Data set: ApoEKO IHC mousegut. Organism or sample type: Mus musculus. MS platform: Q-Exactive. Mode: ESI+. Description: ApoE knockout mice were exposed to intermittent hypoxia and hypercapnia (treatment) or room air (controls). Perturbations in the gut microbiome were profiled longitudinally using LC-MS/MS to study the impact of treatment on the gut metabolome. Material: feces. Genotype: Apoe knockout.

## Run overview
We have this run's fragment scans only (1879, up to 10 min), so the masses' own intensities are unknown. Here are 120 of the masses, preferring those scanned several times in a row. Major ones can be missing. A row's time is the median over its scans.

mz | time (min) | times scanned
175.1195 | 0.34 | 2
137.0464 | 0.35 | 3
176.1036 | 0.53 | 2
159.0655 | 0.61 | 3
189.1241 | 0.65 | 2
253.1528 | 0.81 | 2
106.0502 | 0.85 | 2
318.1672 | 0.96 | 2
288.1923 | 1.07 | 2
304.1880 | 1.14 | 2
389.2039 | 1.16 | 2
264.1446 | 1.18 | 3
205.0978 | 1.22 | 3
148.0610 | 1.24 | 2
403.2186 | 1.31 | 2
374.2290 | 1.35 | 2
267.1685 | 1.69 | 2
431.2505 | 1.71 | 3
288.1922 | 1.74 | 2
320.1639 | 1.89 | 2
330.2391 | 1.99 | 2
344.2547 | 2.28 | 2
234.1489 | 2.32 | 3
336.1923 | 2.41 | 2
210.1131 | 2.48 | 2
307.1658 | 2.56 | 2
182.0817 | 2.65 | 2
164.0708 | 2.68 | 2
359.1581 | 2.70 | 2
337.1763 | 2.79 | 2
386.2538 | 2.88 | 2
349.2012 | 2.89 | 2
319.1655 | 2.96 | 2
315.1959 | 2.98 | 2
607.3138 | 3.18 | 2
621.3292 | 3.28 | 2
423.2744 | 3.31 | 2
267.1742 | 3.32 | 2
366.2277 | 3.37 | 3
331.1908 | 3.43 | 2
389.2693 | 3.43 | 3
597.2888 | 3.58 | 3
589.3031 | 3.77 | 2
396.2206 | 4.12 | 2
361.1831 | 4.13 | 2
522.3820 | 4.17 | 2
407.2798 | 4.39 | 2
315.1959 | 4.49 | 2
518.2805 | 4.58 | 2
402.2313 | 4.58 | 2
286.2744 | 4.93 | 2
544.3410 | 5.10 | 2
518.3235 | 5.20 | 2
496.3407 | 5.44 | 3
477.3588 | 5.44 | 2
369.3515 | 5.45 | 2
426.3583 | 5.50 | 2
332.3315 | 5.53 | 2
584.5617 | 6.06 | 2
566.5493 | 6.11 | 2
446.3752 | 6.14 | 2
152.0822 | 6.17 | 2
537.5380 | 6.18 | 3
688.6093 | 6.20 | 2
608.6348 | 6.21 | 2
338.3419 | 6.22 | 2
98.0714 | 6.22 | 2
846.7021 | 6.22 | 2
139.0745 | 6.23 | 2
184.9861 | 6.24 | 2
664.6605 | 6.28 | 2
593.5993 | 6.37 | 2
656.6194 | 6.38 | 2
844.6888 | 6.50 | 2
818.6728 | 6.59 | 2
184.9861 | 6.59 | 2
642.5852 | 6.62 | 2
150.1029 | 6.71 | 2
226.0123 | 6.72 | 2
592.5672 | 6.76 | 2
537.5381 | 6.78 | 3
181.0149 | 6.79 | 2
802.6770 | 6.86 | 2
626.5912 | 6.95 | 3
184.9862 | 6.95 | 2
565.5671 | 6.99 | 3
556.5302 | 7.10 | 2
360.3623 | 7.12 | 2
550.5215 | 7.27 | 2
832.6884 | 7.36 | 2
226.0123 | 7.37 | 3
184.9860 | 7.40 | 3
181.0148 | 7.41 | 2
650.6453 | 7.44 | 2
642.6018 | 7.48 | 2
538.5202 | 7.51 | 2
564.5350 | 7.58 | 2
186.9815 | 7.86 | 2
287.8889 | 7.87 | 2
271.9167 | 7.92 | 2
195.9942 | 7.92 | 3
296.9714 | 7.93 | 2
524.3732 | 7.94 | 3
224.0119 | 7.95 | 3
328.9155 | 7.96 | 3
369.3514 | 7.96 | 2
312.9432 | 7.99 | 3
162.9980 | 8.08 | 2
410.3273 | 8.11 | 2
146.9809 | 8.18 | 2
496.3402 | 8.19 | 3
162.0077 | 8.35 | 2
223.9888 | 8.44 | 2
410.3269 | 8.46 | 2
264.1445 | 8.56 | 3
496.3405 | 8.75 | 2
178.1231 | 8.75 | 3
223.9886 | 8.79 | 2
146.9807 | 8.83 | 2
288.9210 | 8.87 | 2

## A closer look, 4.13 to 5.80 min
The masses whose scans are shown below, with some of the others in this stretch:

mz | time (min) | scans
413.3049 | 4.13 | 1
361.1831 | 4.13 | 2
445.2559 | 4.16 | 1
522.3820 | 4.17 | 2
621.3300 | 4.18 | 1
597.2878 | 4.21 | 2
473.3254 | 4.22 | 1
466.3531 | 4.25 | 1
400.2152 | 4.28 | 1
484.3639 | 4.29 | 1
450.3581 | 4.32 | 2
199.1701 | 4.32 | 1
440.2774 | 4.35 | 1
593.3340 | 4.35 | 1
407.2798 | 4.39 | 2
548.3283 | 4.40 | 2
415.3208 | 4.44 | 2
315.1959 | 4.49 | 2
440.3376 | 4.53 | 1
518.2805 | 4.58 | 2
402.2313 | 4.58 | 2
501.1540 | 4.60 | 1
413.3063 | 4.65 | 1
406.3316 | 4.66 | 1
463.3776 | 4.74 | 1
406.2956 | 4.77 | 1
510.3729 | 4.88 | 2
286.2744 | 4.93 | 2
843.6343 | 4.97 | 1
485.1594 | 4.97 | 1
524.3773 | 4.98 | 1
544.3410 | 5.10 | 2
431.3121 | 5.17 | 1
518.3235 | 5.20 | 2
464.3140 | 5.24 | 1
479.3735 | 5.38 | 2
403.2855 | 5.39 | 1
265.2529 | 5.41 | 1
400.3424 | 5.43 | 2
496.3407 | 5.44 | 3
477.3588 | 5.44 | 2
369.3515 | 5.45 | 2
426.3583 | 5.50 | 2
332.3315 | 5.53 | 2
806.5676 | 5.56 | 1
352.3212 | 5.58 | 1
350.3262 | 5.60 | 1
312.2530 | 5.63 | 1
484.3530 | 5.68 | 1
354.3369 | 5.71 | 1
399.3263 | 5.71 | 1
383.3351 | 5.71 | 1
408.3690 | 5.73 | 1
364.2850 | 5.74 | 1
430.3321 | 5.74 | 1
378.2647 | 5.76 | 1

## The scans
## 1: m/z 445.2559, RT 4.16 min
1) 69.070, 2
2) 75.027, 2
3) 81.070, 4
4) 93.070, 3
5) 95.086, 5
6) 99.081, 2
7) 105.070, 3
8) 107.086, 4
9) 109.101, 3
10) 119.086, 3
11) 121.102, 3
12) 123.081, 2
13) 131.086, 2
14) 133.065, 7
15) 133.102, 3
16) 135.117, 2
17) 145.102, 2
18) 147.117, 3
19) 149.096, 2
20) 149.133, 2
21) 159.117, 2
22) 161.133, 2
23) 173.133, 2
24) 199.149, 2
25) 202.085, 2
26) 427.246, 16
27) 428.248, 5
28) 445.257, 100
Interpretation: Best ion formula, uncertain: C24H38NaO6+. A better scan would help confirm this. (p = 0.75).
Peak formulas, by exact mass: 445.257 C24H38NaO6+ (precursor); 427.246 C24H36NaO5+ loss of H2O; 199.149 C15H19+; 173.133 C13H17+; 161.133 C12H17+; 159.117 C12H15+; 149.133 C11H17+; 149.096 C10H13O+; 147.117 C11H15+; 145.102 C11H13+; 135.117 C10H15+; 133.102 C10H13+; 133.065 C9H9O+; 131.086 C10H11+; 123.081 C8H11O+; 121.102 C9H13+; 119.086 C9H11+; 109.101 C8H13+; 107.086 C8H11+; 105.070 C8H9+; 99.081 C6H11O+; 95.086 C7H11+; 93.070 C7H9+; 81.070 C6H9+; 69.070 C5H9+

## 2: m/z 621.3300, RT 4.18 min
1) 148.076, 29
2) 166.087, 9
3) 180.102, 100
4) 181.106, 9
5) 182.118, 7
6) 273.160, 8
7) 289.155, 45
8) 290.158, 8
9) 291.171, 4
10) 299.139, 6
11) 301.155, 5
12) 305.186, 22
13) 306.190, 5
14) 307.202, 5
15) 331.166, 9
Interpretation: Best ion formula, uncertain: C34H45N4O7+. (p = 0.65).
Peak formulas, by exact mass: 331.166 C18H23N2O4+; 307.202 C17H27N2O3+; 305.186 C17H25N2O3+; 301.155 C17H21N2O3+; 299.139 C17H19N2O3+; 291.171 C16H23N2O3+; 289.155 C16H21N2O3+; 273.160 C16H21N2O2+; 182.118 C10H16NO2+; 180.102 C10H14NO2+; 166.087 C9H12NO2+; 148.076 C9H10NO+

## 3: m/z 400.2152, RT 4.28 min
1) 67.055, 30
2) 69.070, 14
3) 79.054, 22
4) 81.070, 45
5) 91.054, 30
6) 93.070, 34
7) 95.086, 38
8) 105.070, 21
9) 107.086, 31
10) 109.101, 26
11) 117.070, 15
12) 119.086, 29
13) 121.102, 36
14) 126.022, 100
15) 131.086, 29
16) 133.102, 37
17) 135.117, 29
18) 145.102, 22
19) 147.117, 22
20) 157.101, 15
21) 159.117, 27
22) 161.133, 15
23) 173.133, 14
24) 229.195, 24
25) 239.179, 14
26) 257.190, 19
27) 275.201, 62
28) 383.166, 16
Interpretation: Tentative formulas, best first: C20H34NO5S+, score 0.83. Under C20H34NO5S+: assigned product ions: 275.201 C18H27O2+, 257.190 C18H25O+, 239.179 C18H23+, 229.195 C17H25+, 173.133 C13H17+, 161.133 C12H17+, 159.117 C12H15+, 157.101 C12H13+, 147.117 C11H15+, 145.102 C11H13+, 135.117 C10H15+, 133.102 C10H13+, 131.086 C10H11+, 126.022 C2H8NO3S+, 121.102 C9H13+, 119.086 C9H11+, 117.070 C9H9+, 109.101 C8H13+, 107.086 C8H11+, 105.070 C8H9+, 95.086 C7H11+, 93.070 C7H9+, 91.054 C7H7+, 81.070 C6H9+, 79.054 C6H7+, 69.070 C5H9+, 67.055 C5H7+.

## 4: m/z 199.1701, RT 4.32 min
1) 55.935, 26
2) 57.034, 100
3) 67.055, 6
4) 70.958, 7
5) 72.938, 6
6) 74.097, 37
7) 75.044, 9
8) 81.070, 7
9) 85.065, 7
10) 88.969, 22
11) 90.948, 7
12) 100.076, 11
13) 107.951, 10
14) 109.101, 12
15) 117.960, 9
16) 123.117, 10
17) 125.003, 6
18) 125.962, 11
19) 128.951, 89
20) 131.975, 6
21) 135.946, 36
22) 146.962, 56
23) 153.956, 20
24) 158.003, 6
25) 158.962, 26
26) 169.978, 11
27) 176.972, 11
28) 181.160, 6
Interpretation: Low-mass fragments fit 123.117 C9H15+, 109.101 C8H13+, 85.065 C5H9O+, 81.070 C6H9+, 75.044 C3H7O2+, 67.055 C5H7+, 57.034 C3H5O+.

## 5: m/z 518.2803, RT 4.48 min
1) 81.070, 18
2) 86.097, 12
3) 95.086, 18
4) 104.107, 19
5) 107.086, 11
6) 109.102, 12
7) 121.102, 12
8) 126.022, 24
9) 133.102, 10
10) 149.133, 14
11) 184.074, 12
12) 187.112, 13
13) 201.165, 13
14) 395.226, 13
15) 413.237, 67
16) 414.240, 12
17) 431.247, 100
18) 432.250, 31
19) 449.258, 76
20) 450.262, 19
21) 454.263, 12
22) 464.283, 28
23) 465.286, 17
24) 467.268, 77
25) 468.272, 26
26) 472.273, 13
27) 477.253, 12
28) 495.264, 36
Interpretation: Low-mass fragments fit 149.133 C11H17+, 133.102 C10H13+, 121.102 C9H13+, 109.102 C8H13+, 107.086 C8H11+, 104.107 C5H14NO+, 95.086 C7H11+, 86.097 C5H12N+, 81.070 C6H9+. Commonly read as 104.107 (choline), though other structures fit.

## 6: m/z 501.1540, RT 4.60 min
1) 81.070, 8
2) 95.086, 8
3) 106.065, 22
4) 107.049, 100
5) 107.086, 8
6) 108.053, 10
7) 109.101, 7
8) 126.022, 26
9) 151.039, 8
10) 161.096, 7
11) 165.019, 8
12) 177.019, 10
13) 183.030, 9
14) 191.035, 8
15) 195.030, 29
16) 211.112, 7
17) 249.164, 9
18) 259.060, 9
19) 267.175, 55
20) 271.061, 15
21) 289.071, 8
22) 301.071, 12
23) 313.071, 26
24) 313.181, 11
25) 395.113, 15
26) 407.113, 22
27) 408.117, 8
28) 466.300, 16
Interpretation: C29H25O8+; most likely C29H24O8 as [M+H]+. No structure assigned. (p = 0.85).
Ranked candidates for C29H24O8 [M+H]+: gericudranin D, O=C1c2c(O)c(Cc3ccc(O)cc3)c(O)c(Cc3ccc(O)cc3)c2OC(c2ccc(O)cc2)C1O 0.32; something else 0.68
Peak formulas, by exact mass: 407.113 C23H19O7+ loss of C6H6O; 395.113 C22H19O7+; 313.071 C17H13O6+; 301.071 C16H13O6+; 289.071 C15H13O6+; 271.061 C15H11O5+; 259.060 C14H11O5+; 211.112 C15H15O+; 195.030 C9H7O5+; 191.035 C10H7O4+; 183.030 C8H7O5+; 177.019 C9H5O4+; 165.019 C8H5O4+; 161.096 C11H13O+; 151.039 C8H7O3+; 109.101 C8H13+; 107.086 C8H11+; 107.049 C7H7O+; 95.086 C7H11+; 81.070 C6H9+

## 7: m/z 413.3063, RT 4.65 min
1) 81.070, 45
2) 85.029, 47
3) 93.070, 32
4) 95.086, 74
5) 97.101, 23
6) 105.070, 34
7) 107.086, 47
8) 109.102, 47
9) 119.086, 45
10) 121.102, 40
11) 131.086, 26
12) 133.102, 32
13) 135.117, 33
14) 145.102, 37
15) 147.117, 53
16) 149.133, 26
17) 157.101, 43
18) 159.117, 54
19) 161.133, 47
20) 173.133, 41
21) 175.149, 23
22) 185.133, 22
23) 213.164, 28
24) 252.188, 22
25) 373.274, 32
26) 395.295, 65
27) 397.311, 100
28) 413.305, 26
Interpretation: Composition C27H41O3+; not identified further. (p = 1.00). Class: Steroids and steroid derivatives.
Peak formulas, by exact mass: 413.305 C27H41O3+ (precursor); 395.295 C27H39O2+ loss of H2O; 373.274 C24H37O3+ loss of C3H4; 252.188 C19H24+•; 213.164 C16H21+; 185.133 C14H17+; 175.149 C13H19+; 173.133 C13H17+; 161.133 C12H17+; 159.117 C12H15+; 157.101 C12H13+; 149.133 C11H17+; 147.117 C11H15+; 145.102 C11H13+; 135.117 C10H15+; 133.102 C10H13+; 131.086 C10H11+; 121.102 C9H13+; 119.086 C9H11+; 109.102 C8H13+; 107.086 C8H11+; 105.070 C8H9+; 97.101 C7H13+; 95.086 C7H11+; 93.070 C7H9+; 85.029 C4H5O2+; 81.070 C6H9+

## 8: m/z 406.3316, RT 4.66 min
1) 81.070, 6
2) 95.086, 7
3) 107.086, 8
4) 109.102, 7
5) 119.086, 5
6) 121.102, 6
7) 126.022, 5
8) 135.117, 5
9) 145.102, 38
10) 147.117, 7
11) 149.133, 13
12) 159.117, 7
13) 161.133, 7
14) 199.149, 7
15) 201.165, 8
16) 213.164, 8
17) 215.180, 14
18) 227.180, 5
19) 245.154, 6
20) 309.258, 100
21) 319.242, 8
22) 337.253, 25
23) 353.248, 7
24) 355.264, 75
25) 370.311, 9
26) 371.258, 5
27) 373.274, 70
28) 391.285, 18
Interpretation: Best ion formula, uncertain: C25H44NO3+. Much of the strong signal is not assigned to this ion.

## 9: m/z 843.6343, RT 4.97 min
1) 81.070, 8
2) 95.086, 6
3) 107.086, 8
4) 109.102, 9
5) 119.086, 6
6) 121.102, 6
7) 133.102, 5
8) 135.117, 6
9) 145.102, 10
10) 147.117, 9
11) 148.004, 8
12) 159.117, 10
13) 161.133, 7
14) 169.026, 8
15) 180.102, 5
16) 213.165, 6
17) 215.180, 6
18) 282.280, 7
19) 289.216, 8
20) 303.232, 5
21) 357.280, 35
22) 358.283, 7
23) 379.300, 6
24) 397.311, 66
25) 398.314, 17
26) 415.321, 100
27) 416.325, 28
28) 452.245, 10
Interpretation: Low-mass fragments fit 161.133 C12H17+, 159.117 C12H15+, 147.117 C11H15+, 145.102 C11H13+, 135.117 C10H15+, 121.102 C9H13+, 119.086 C9H11+, 109.102 C8H13+, 107.086 C8H11+, 95.086 C7H11+, 81.070 C6H9+.

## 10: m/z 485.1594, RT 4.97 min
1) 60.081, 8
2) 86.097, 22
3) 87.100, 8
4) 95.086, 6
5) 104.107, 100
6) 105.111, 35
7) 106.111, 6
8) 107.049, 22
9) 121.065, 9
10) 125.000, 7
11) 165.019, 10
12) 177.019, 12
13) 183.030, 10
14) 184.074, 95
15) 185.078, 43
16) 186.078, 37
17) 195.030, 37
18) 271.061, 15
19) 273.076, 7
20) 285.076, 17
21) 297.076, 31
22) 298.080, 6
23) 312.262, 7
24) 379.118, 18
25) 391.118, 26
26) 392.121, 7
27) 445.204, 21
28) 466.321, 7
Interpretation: Low-mass fragments fit 121.065 C8H9O+, 107.049 C7H7O+, 104.107 C5H14NO+, 95.086 C7H11+, 86.097 C5H12N+, 60.081 C3H10N+. Commonly read as 104.107 (choline), though other structures fit. Tentative formulas, best first: C21H29N2O9S+, score 0.10.

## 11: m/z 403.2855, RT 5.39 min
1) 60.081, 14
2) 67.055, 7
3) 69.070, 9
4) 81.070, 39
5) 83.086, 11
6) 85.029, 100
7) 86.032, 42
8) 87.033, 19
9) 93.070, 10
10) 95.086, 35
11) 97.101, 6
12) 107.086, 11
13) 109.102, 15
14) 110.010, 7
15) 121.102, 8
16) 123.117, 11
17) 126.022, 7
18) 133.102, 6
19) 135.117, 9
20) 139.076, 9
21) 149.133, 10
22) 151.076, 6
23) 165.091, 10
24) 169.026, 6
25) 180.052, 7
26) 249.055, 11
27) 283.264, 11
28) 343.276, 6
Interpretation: Best ion formula, uncertain: C25H39O4+. (p = 0.57).
Peak formulas, by exact mass: 283.264 C18H35O2+; 165.091 C10H13O2+; 151.076 C9H11O2+; 149.133 C11H17+; 139.076 C8H11O2+; 135.117 C10H15+; 133.102 C10H13+; 123.117 C9H15+; 121.102 C9H13+; 109.102 C8H13+; 107.086 C8H11+; 97.101 C7H13+; 95.086 C7H11+; 93.070 C7H9+; 85.029 C4H5O2+; 83.086 C6H11+; 81.070 C6H9+; 69.070 C5H9+; 67.055 C5H7+

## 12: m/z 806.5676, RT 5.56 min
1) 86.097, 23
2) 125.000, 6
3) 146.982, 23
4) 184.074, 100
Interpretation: [M+H]+ of PC 38:6, C46H80NO8P. (p = 0.96).
Peak formulas, by exact mass: 184.074 C5H15NO4P+; 125.000 C2H6O4P+; 86.097 C5H12N+

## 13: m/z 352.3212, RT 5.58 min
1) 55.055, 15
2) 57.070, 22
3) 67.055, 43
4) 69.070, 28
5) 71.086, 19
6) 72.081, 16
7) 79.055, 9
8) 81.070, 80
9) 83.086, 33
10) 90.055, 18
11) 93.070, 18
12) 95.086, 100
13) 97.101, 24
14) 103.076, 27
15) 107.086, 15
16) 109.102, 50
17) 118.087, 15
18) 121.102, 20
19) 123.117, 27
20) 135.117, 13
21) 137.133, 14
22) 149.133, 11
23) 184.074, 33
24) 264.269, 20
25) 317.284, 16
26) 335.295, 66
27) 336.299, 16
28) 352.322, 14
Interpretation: Formula only (level 4): ion C22H42NO2+; adduct uncertain.
Peak formulas, by exact mass: 352.322 C22H42NO2+ (precursor); 335.295 C22H39O2+ loss of NH3; 317.284 C22H37O+ loss of H2O + NH3; 264.269 C18H34N+ loss of C4H8O2; 149.133 C11H17+; 137.133 C10H17+; 135.117 C10H15+; 123.117 C9H15+; 121.102 C9H13+; 118.087 C5H12NO2+; 109.102 C8H13+; 107.086 C8H11+; 103.076 C5H11O2+; 97.101 C7H13+; 95.086 C7H11+; 93.070 C7H9+; 90.055 C3H8NO2+; 83.086 C6H11+; 81.070 C6H9+; 79.055 C6H7+; 72.081 C4H10N+; 71.086 C5H11+; 69.070 C5H9+; 67.055 C5H7+; 57.070 C4H9+; 55.055 C4H7+

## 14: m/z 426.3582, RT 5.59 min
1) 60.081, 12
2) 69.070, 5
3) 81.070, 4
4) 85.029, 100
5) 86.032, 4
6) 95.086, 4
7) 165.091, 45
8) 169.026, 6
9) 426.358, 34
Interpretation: Level 3: CAR 18:1 | C25H47NO4 | [M+H]+.
Peak formulas, by exact mass: 426.358 C25H48NO4+ (precursor); 165.091 C10H13O2+; 95.086 C7H11+; 85.029 C4H5O2+; 81.070 C6H9+; 69.070 C5H9+; 60.081 C3H10N+

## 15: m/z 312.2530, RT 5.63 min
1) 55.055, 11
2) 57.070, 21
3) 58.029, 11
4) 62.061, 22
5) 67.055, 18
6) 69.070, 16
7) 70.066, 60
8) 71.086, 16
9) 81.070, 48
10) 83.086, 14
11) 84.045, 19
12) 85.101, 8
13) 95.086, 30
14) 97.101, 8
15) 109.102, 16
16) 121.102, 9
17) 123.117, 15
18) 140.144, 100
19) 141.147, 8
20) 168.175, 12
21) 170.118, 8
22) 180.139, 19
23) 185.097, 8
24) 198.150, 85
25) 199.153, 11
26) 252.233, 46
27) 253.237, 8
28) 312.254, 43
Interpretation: Best ion formula, uncertain: C18H34NO3+. (p = 0.71).
Peak formulas, by exact mass: 312.254 C18H34NO3+ (precursor); 252.233 C16H30NO+ loss of C2H4O2; 198.150 C11H20NO2+; 180.139 C11H18NO+; 170.118 C9H16NO2+; 168.175 C11H22N+; 140.144 C9H18N+; 123.117 C9H15+; 121.102 C9H13+; 109.102 C8H13+; 97.101 C7H13+; 95.086 C7H11+; 85.101 C6H13+; 84.045 C4H6NO+; 83.086 C6H11+; 81.070 C6H9+; 71.086 C5H11+; 70.066 C4H8N+; 69.070 C5H9+; 67.055 C5H7+; 62.061 C2H8NO+; 58.029 C2H4NO+; 57.070 C4H9+; 55.055 C4H7+

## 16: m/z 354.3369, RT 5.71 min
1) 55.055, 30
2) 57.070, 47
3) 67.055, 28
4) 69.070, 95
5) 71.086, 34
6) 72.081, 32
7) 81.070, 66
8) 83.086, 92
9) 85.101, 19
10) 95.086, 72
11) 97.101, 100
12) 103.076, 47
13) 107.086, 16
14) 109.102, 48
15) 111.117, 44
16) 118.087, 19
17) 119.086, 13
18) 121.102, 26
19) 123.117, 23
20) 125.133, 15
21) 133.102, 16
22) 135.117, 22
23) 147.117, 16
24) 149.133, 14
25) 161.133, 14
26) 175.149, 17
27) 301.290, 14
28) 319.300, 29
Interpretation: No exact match. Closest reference: FA 22:1 amide ([M+H]+ 338.3417), shifted by +15.9949 (+O). Likely C22H43NO2, observed as [M+H]+. The formula is firmer than the structure.
Peak formulas, by exact mass: 319.300 C22H39O+ loss of H2O + NH3; 149.133 C11H17+; 135.117 C10H15+; 125.133 C9H17+; 123.117 C9H15+; 121.102 C9H13+; 111.117 C8H15+; 109.102 C8H13+; 107.086 C8H11+; 97.101 C7H13+; 95.086 C7H11+; 85.101 C6H13+; 83.086 C6H11+; 81.070 C6H9+; 71.086 C5H11+; 69.070 C5H9+; 67.055 C5H7+; 57.070 C4H9+; 55.055 C4H7+

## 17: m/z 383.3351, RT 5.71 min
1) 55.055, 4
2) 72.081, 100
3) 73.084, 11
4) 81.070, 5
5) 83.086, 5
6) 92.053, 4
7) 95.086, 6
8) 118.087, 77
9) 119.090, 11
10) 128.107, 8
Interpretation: Tentatively the lipid FA 18:1 amide of valine (C23H43NO3, [M+H]+). The selected precursor is its M+1 isotope peak. (p = 0.68)

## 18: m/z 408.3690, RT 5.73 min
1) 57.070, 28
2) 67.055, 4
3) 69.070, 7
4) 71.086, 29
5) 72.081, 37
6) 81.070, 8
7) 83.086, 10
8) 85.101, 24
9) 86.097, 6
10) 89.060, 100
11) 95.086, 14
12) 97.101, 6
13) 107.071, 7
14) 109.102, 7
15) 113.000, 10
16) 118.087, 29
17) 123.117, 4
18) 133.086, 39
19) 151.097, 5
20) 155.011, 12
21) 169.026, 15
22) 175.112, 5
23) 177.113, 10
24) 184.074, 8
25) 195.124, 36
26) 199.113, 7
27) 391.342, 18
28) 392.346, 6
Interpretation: Composition C22H50NO5+; not identified further. (p = 0.95). Class: Organooxygen compounds.
Peak formulas, by exact mass: 391.342 C22H47O5+ loss of NH3; 195.124 C8H19O5+; 151.097 C6H15O4+; 123.117 C9H15+; 109.102 C8H13+; 107.071 C4H11O3+; 97.101 C7H13+; 95.086 C7H11+; 85.101 C6H13+; 83.086 C6H11+; 81.070 C6H9+; 71.086 C5H11+; 69.070 C5H9+; 67.055 C5H7+; 57.070 C4H9+

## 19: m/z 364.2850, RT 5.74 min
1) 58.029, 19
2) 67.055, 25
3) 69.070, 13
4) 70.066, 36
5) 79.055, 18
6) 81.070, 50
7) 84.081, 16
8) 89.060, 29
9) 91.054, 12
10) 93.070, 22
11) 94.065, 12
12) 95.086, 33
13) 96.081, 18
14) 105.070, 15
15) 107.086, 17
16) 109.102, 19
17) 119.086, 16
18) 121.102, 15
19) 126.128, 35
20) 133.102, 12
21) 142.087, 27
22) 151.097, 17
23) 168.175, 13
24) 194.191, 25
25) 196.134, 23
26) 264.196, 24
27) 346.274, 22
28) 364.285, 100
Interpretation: Composition C22H38NO3+; not identified further. (p = 0.98).
Peak formulas, by exact mass: 364.285 C22H38NO3+ (precursor); 346.274 C22H36NO2+ loss of H2O; 264.196 C16H26NO2+; 196.134 C11H18NO2+; 194.191 C13H24N+; 168.175 C11H22N+; 142.087 C7H12NO2+; 133.102 C10H13+; 126.128 C8H16N+; 121.102 C9H13+; 119.086 C9H11+; 109.102 C8H13+; 107.086 C8H11+; 105.070 C8H9+; 96.081 C6H10N+; 95.086 C7H11+; 94.065 C6H8N+; 93.070 C7H9+; 91.054 C7H7+; 84.081 C5H10N+; 81.070 C6H9+; 79.055 C6H7+; 70.066 C4H8N+; 69.070 C5H9+; 67.055 C5H7+; 58.029 C2H4NO+

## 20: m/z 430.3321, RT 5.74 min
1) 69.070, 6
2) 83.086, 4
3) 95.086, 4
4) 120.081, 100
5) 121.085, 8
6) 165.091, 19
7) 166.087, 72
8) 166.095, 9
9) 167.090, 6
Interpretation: C27H44NO3+; most likely C27H43NO3 as [M+H]+. No structure assigned. (p = 0.96). Class: Carboxylic acids and derivatives.
Peak formulas, by exact mass: 166.087 C9H12NO2+; 165.091 C10H13O2+; 120.081 C8H10N+; 95.086 C7H11+; 83.086 C6H11+; 69.070 C5H9+

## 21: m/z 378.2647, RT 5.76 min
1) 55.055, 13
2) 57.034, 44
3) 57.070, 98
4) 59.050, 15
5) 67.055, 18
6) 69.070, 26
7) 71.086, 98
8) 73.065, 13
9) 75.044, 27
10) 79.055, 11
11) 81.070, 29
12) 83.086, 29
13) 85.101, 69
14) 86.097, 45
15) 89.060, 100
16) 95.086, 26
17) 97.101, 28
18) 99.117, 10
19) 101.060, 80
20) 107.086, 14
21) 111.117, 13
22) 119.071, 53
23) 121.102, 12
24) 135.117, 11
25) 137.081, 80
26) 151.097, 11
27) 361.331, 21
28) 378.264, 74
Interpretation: Composition C22H36NO4+; not identified further. (p = 0.99).
Peak formulas, by exact mass: 378.264 C22H36NO4+ (precursor); 151.097 C6H15O4+; 137.081 C5H13O4+; 135.117 C10H15+; 121.102 C9H13+; 119.071 C5H11O3+; 111.117 C8H15+; 107.086 C8H11+; 101.060 C5H9O2+; 99.117 C7H15+; 97.101 C7H13+; 95.086 C7H11+; 86.097 C5H12N+; 85.101 C6H13+; 83.086 C6H11+; 81.070 C6H9+; 79.055 C6H7+; 75.044 C3H7O2+; 73.065 C4H9O+; 71.086 C5H11+; 69.070 C5H9+; 67.055 C5H7+; 59.050 C3H7O+; 57.070 C4H9+; 57.034 C3H5O+; 55.055 C4H7+

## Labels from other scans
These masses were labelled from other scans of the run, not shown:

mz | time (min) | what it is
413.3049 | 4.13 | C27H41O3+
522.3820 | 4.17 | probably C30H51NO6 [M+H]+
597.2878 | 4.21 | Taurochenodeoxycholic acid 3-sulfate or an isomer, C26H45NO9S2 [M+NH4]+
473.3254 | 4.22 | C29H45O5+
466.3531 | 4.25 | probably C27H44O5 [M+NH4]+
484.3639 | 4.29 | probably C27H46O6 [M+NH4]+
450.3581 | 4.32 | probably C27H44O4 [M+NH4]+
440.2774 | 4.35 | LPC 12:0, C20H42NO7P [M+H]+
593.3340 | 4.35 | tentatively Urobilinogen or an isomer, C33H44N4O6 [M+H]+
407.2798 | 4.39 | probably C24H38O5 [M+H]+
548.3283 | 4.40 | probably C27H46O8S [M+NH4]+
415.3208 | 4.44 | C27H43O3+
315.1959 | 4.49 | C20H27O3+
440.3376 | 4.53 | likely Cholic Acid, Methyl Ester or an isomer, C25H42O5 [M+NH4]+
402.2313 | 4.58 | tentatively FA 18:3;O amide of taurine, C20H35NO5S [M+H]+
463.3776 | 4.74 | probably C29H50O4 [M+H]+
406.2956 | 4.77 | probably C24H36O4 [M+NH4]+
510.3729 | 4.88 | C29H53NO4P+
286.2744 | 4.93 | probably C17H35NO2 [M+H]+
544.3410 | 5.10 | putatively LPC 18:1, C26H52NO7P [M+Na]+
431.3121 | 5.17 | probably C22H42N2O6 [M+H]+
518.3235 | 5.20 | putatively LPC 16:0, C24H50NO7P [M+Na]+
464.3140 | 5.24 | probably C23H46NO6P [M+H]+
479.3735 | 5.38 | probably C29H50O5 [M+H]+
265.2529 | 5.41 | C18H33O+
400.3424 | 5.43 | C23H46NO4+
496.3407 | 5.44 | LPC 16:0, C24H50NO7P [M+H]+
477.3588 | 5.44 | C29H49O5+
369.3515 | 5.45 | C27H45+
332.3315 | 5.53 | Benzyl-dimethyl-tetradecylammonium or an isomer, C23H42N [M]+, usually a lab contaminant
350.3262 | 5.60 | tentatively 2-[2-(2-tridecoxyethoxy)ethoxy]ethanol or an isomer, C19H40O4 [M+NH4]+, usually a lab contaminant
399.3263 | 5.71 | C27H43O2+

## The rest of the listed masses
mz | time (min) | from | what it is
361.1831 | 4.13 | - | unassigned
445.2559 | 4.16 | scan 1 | tentatively C24H38NaO6+
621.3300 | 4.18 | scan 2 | tentatively C34H45N4O7+
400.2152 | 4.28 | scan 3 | unassigned
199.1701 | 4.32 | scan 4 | unassigned
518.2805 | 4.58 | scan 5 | unassigned
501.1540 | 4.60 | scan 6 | probably C29H24O8 [M+H]+
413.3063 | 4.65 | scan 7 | C27H41O3+
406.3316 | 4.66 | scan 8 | tentatively C25H44NO3+ (the spectrum may be mixed)
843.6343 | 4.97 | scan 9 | unassigned
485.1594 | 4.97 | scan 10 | unassigned
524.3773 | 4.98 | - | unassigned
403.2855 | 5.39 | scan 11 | tentatively C25H39O4+
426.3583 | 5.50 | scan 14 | CAR 18:1, C25H47NO4 [M+H]+
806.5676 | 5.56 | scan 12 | PC 38:6, C46H80NO8P [M+H]+
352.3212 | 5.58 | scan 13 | C22H42NO2+
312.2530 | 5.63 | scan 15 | tentatively C18H34NO3+
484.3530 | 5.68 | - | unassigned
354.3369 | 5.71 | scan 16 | probably C22H43NO2 [M+H]+
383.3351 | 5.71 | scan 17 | perhaps an isotope peak of C23H44NO3+
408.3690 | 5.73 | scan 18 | C22H50NO5+
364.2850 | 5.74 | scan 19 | C22H38NO3+
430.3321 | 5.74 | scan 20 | probably C27H43NO3 [M+H]+
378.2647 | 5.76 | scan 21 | C22H36NO4+